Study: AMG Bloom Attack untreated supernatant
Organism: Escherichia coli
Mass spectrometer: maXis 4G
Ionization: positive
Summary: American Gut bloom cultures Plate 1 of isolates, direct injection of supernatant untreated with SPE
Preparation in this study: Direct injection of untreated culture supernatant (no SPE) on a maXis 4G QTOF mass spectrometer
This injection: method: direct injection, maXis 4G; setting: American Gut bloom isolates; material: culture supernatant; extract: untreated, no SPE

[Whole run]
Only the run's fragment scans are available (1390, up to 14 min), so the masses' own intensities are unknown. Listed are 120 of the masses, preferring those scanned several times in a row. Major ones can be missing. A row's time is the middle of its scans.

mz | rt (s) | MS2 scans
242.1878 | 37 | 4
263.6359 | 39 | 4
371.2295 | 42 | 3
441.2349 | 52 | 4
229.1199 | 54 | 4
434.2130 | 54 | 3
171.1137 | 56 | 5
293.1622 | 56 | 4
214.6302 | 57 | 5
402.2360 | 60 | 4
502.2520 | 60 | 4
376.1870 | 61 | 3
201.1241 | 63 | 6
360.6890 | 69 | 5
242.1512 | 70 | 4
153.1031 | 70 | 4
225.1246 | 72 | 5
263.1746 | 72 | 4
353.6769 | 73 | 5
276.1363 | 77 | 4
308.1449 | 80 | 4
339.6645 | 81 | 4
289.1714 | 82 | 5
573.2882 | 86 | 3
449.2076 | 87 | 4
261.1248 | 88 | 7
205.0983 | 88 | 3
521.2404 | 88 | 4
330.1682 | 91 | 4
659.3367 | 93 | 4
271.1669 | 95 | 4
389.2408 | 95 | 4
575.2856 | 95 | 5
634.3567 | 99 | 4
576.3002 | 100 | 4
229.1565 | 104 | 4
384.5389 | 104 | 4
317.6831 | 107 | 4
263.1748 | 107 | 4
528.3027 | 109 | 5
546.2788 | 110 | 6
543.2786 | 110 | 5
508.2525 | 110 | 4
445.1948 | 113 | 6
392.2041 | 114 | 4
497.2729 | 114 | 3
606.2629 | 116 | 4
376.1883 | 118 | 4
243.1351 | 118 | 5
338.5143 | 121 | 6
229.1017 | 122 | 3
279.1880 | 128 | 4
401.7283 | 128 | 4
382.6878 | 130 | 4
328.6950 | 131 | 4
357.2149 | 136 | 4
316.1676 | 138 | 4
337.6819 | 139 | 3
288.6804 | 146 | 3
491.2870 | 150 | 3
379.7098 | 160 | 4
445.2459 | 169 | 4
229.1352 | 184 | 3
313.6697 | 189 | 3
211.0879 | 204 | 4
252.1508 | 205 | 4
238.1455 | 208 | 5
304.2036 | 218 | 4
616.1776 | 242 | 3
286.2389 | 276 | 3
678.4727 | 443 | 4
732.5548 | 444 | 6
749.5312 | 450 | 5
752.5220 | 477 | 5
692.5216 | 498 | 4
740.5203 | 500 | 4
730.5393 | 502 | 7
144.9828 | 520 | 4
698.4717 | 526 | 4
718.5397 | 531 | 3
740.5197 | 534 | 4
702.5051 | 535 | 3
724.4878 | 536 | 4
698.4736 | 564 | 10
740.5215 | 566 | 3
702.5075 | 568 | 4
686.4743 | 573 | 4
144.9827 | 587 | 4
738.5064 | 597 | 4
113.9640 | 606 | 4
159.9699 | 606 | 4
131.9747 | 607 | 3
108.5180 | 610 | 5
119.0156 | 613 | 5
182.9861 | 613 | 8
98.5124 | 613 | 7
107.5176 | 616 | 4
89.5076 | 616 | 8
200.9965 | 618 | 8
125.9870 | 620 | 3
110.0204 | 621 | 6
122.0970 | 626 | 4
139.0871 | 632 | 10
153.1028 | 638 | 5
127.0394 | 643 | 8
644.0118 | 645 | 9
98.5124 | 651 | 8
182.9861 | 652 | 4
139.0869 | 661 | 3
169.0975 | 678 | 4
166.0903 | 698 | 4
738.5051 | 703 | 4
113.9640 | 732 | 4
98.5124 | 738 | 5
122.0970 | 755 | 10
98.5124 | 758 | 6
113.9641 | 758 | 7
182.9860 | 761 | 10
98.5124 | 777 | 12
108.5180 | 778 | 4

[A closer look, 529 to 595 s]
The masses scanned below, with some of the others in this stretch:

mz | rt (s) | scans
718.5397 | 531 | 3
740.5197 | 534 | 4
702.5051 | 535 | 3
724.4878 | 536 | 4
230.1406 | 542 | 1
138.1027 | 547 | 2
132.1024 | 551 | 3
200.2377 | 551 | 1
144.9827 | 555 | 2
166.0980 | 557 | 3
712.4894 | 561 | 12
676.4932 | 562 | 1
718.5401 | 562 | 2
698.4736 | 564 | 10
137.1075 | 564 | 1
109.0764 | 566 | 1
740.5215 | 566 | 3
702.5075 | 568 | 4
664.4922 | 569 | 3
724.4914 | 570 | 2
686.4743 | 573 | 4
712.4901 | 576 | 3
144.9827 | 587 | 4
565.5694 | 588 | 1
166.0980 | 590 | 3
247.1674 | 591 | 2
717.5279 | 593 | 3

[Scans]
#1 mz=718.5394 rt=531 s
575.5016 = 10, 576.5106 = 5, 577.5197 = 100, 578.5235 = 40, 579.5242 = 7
PE 34:1, C39H76NO8P, [M+H]+; phosphatidylethanolamine by its class-specific fragments. Sum composition; the individual chains are not resolved.
Peaks:
- 577.5197 = C37H69O4+ (C2H8NO4P lost)
- 576.5106 = C33H71NO4P+ (C6H6O4 lost)
- 575.5016 = C37H67O4+

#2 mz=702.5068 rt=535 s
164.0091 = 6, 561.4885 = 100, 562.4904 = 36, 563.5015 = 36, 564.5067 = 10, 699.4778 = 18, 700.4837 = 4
Lipid: PE 33:2 (C38H72NO8P, [M+H]+).
Peaks:
- 563.5015 = C36H67O4+ (C2H6NO4P lost)
- 561.4885 = C36H65O4+ (C2H8NO4P lost)

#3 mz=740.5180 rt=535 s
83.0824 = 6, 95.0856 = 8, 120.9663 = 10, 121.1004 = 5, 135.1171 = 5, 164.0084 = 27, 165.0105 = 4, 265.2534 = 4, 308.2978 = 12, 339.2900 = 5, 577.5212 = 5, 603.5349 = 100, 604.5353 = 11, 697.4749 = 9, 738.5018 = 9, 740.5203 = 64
Comes out with scan 1, and the two masses fit one molecule, C39H76NO8P, as [M+H]+ there and [M+Na]+ here. From this scan alone: Low-mass fragments fit 135.1171 C10H15+, 95.0856 C7H11+.

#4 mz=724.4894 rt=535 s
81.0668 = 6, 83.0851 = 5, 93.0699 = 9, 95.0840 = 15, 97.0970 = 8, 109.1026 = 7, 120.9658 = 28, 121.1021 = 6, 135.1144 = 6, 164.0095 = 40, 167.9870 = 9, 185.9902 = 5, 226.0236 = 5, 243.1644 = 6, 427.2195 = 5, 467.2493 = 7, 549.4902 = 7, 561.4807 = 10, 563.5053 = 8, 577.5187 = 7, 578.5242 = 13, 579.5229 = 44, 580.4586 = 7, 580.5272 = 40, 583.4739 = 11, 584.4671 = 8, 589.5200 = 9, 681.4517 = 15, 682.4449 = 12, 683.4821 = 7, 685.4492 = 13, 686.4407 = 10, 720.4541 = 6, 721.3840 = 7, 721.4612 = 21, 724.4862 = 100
Comes out with scan 2, and together they fit one molecule, C38H72NO8P, as [M+H]+ there and [M+Na]+ here. So this ion is probably C38H72NNaO8P+.
Peaks:
- 724.4862 = precursor
- 682.4449 = C35H66NNaO8P+ (C3H6 lost)
- 563.5053 = C36H67O4+ (C2H5NNaO4P lost)
- 549.4902 = C35H65O4+ (C3H7NNaO4P lost)
- 226.0236 = C7H10NNaO4P+
- 164.0095 = C2H8NNaO4P+
- 121.1021 = C9H13+
- 93.0699 = C7H9+
- 83.0851 = C6H11+

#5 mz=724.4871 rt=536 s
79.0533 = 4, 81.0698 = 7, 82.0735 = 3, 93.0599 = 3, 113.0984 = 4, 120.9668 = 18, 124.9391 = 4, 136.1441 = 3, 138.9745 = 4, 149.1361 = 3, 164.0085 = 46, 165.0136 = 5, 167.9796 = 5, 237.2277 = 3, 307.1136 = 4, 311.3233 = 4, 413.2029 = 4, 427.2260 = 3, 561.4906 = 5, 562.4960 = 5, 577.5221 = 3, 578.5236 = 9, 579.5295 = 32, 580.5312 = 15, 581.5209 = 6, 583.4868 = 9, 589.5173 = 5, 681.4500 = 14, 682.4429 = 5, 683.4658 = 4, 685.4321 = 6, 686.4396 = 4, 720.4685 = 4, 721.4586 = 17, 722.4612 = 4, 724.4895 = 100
Appears at about the same time as scan 2, and the two masses fit one molecule, C38H72NO8P, as [M+H]+ there and [M+Na]+ here. The ion is then C38H72NNaO8P+.
Peaks:
- 724.4895 = precursor
- 682.4429 = C35H66NNaO8P+ (C3H6 lost)
- 681.4500 = C36H67NaO8P+ (C2H5N lost)
- 589.5173 = C36H70NaO4+ (C2H2NO4P lost)
- 577.5221 = C37H69O4+ (CH3NNaO4P lost)
- 561.4906 = C36H65O4+ (C2H7NNaO4P lost)
- 427.2260 = C22H36O6P+
- 164.0085 = C2H8NNaO4P+
- 81.0698 = C6H9+
- 79.0533 = C6H7+

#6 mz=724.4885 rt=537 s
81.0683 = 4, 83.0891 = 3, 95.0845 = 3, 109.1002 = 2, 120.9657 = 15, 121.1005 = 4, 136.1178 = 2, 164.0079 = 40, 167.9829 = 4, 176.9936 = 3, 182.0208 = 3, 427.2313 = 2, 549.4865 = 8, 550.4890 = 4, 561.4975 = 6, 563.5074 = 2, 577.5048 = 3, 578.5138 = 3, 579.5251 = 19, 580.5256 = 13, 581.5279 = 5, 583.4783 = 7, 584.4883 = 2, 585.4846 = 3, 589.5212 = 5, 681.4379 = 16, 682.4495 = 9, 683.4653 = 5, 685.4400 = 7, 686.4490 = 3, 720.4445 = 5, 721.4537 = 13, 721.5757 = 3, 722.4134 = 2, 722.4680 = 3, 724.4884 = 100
Comes out with scan 2, and together they fit one molecule, C38H72NO8P, as [M+H]+ there and [M+Na]+ here. So this ion is probably C38H72NNaO8P+.
Peaks:
- 724.4884 = precursor
- 681.4379 = C35H65NNaO8P+•
- 585.4846 = C36H66NaO4+ (C2H6NO4P lost)
- 563.5074 = C36H67O4+ (C2H5NNaO4P lost)
- 176.9936 = C3H7NaO5P+
- 167.9829 = C4H4NNaO3P+
- 164.0079 = C2H8NNaO4P+
- 121.1005 = C9H13+
- 109.1002 = C8H13+
- 95.0845 = C7H11+

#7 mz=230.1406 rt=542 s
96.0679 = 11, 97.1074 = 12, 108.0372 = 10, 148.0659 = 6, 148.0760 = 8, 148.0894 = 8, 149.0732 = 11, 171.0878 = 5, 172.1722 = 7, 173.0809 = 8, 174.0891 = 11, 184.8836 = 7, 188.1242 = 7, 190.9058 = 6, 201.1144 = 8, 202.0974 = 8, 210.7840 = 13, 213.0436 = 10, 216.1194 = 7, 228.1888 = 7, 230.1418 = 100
Best ion formula, uncertain: C12H16N5+. This ion alone may not settle the call.

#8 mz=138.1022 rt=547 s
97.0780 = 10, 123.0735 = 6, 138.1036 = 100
Best ion formula, uncertain: C7H12N3+. A better scan would help confirm this.

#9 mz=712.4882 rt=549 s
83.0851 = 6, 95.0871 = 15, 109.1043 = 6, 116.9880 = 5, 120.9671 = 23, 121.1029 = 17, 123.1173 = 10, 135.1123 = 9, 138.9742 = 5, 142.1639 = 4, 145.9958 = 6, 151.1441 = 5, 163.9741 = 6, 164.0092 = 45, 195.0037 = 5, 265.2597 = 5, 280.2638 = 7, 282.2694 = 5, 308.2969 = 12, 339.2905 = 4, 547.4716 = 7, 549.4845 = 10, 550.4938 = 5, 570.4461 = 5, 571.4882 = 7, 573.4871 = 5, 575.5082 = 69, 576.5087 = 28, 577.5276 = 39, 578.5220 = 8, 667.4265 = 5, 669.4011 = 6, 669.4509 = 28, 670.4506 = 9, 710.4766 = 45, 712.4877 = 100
Best ion formula, uncertain: C37H72NNaO8P+. A better scan would help confirm this.

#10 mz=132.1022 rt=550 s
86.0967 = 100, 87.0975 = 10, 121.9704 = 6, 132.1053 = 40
[M+H]+ of C6H13NO2; a weak lead is Leucine, CC(C)CC(N)C(=O)O or something close to it. (p = 0.64).
Peaks:
- 86.0967 = C5H12N+ (CH2O2 lost)

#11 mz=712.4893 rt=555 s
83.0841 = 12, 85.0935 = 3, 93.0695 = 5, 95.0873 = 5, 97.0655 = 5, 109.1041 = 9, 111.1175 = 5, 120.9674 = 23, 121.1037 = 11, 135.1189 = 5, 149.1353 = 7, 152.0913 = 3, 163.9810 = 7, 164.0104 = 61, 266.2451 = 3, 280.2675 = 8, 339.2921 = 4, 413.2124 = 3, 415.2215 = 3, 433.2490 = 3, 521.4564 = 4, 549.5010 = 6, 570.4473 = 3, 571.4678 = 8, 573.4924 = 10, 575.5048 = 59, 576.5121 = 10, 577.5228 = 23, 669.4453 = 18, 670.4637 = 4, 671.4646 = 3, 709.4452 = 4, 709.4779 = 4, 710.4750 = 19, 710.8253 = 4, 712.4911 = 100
Probably PE 32:1, C37H72NO8P, as [M+Na]+. (p = 0.83).
Peaks:
- 712.4911 = precursor
- 669.4453 = C35H67NaO8P+ (C2H5N lost)
- 576.5121 = C33H71NO4P+ (C4HNaO4 lost)
- 571.4678 = C35H64NaO4+ (C2H8NO4P lost)
- 549.5010 = C32H70O4P+ (C5H2NNaO4 lost)
- 415.2215 = C19H37NaO6P+
- 266.2451 = C15H33NNaO+
- 152.0913 = C5H14NO4+
- 111.1175 = C8H15+
- 97.0655 = C6H9O+
- 93.0695 = C7H9+

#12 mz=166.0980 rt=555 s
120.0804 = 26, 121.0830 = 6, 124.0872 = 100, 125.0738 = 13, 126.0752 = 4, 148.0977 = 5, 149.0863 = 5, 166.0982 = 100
Likely formula C8H11N3O ([M+H]+, ion C8H12N3O+). (p = 0.87).
Peaks:
- 166.0982 = precursor
- 124.0872 = C6H10N3+ (C2H2O lost)

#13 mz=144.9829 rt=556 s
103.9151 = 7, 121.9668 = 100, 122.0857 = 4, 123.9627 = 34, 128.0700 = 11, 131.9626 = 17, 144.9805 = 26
Likely inorganic or metal-containing ion. (p = 0.80)

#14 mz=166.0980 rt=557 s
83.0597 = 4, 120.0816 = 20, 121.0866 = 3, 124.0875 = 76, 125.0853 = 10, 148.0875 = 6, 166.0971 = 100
Likely formula C8H11N3O ([M+H]+, ion C8H12N3O+). (p = 0.83).
Peaks:
- 166.0971 = precursor
- 148.0875 = C8H10N3+ (H2O lost)
- 124.0875 = C6H10N3+ (C2H2O lost)
- 83.0597 = C4H7N2+ (C4H5NO lost)
Possible structures for C8H11N3O [M+H]+ (probability):
- N-(2,5-dimethylpyrimidin-4-yl)acetamide, CC(=O)Nc1nc(C)ncc1C (in silico), p=0.09
- CC(=O)Nc1cnc(C)nc1C (in silico), p=0.04
- CC(=O)Nc1nc(C)cnc1C (in silico), p=0.04
- something else, p=0.83

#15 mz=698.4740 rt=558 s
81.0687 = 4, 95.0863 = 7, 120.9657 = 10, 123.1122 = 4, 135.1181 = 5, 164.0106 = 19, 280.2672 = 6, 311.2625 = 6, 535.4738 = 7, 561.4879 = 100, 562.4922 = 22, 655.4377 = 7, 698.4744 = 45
Probably PE 31:1, C36H70NO8P, as [M+Na]+. This ion alone may not settle the call. (p = 0.72).
Peaks:
- 698.4744 = precursor
- 561.4879 = C34H66NaO4+ (C2H4NO4P lost)
- 535.4738 = C34H63O4+ (C2H7NNaO4P lost)
- 95.0863 = C7H11+

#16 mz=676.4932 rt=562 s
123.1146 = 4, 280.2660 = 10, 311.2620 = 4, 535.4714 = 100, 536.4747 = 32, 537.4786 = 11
Comes out with scan 15, and the two masses fit one molecule, C36H70NO8P, as [M+Na]+ there and [M+H]+ here. [M+H]+ of PE 31:1, C36H70NO8P (rule-based lipid annotation).
Peaks:
- 535.4714 = C34H63O4+ (C2H8NO4P lost)

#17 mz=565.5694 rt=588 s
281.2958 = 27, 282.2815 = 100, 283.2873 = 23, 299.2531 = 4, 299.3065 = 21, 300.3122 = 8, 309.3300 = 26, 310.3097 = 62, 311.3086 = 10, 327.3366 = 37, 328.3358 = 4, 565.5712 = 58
Ion formula C36H73N2O2+; adduct and structure open.

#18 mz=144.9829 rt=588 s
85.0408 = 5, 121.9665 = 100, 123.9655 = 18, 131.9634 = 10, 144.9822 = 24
Likely inorganic or metal-containing ion. (p = 0.80)

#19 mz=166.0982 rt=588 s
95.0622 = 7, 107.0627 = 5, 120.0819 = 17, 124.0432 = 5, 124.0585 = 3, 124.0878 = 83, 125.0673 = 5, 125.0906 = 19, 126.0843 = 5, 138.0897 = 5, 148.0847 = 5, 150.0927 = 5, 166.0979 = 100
Likely formula C8H11N3O ([M+H]+, ion C8H12N3O+). A better scan would help confirm this. (p = 0.92).
Peaks:
- 166.0979 = precursor
- 124.0878 = C6H10N3+ (C2H2O lost)
Possible structures for C8H11N3O [M+H]+ (probability):
- N-(2,5-dimethylpyrimidin-4-yl)acetamide, CC(=O)Nc1nc(C)ncc1C (in silico), p=0.07
- N-(4,6-dimethylpyrimidin-2-yl)acetamide, CC(=O)Nc1nc(C)cc(C)n1, p=0.03
- something else, p=0.90

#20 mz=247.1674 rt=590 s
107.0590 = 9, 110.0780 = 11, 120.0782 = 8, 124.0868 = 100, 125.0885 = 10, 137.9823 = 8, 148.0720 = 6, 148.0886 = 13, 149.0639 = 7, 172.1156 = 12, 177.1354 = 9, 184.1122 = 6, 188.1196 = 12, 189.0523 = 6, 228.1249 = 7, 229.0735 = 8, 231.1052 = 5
Best ion formula, uncertain: C12H19N6+. A better scan would help confirm this. (p = 0.90).
Peaks:
- 188.1196 = C11H14N3+ (CH5N3 lost)
- 124.0868 = C6H10N3+ (C6H9N3 lost)

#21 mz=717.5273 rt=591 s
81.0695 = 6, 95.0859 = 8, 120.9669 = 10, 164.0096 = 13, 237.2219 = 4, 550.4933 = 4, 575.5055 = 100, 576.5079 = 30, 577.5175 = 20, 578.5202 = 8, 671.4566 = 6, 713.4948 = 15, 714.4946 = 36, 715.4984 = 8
Low-mass fragments fit 95.0859 C7H11+, 81.0695 C6H9+.

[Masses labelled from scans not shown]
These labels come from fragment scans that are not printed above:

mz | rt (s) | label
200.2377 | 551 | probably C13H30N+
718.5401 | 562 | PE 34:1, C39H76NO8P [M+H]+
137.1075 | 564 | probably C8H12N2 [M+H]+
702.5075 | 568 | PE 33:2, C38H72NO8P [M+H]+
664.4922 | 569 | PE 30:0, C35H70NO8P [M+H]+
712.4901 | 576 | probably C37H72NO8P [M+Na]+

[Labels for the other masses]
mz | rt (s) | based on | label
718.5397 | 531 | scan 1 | PE 34:1, C39H76NO8P [M+H]+
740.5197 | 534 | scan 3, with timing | probably [M+Na]+ of the molecule that gives 718.5397 (PE 34:1)
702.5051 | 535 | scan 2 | PE 33:2, C38H72NO8P [M+H]+
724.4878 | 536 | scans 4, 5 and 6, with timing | probably [M+Na]+ of the molecule that gives 702.5051 (PE 33:2)
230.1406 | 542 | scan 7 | tentatively C12H16N5+
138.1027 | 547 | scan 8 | tentatively C7H12N3+
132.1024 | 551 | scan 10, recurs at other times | tentatively Leucine or an isomer, C6H13NO2 [M+H]+ (perhaps background, or a peak's tail)
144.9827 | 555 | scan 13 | probably an inorganic or metal-containing ion
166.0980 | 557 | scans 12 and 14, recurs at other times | probably C8H11N3O [M+H]+ (perhaps background, or a peak's tail)
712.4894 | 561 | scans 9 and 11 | likely PE 32:1, C37H72NO8P [M+Na]+
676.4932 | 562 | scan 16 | PE 31:1, C36H70NO8P [M+H]+
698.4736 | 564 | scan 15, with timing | probably [M+Na]+ of the molecule that gives 676.4932 (PE 31:1)
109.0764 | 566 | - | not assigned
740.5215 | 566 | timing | probably [M+Na]+ of the molecule that gives 718.5401 (PE 34:1)
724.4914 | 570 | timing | probably [M+Na]+ of the molecule that gives 702.5075 (PE 33:2)
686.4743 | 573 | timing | probably [M+Na]+ of the molecule that gives 664.4922 (PE 30:0)
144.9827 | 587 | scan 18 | probably an inorganic or metal-containing ion
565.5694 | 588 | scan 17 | probably C36H73N2O2+
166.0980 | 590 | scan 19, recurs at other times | probably C8H11N3O [M+H]+ (perhaps background, or a peak's tail)
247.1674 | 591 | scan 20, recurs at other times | tentatively C12H19N6+ (perhaps background, or a peak's tail)
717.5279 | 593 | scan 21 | not assigned

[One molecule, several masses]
- At 531 s, 2 masses probably come from one molecule, PE 34:1 (C39H76NO8P): 718.5397 [M+H]+ and 740.5197 [M+Na]+.
- At 535 s, 2 masses probably come from one molecule, PE 33:2 (C38H72NO8P): 702.5051 [M+H]+ and 724.4878 [M+Na]+.
- At 562 s, 2 masses probably come from one molecule, PE 31:1 (C36H70NO8P): 676.4932 [M+H]+ and 698.4736 [M+Na]+.
- At 562 s, 2 masses probably come from one molecule, PE 34:1 (C39H76NO8P): 718.5401 [M+H]+ and 740.5215 [M+Na]+.
- At 568 s, 2 masses probably come from one molecule, PE 33:2 (C38H72NO8P): 702.5075 [M+H]+ and 724.4914 [M+Na]+.
- At 569 s, 2 masses probably come from one molecule, PE 30:0 (C35H70NO8P): 664.4922 [M+H]+ and 686.4743 [M+Na]+.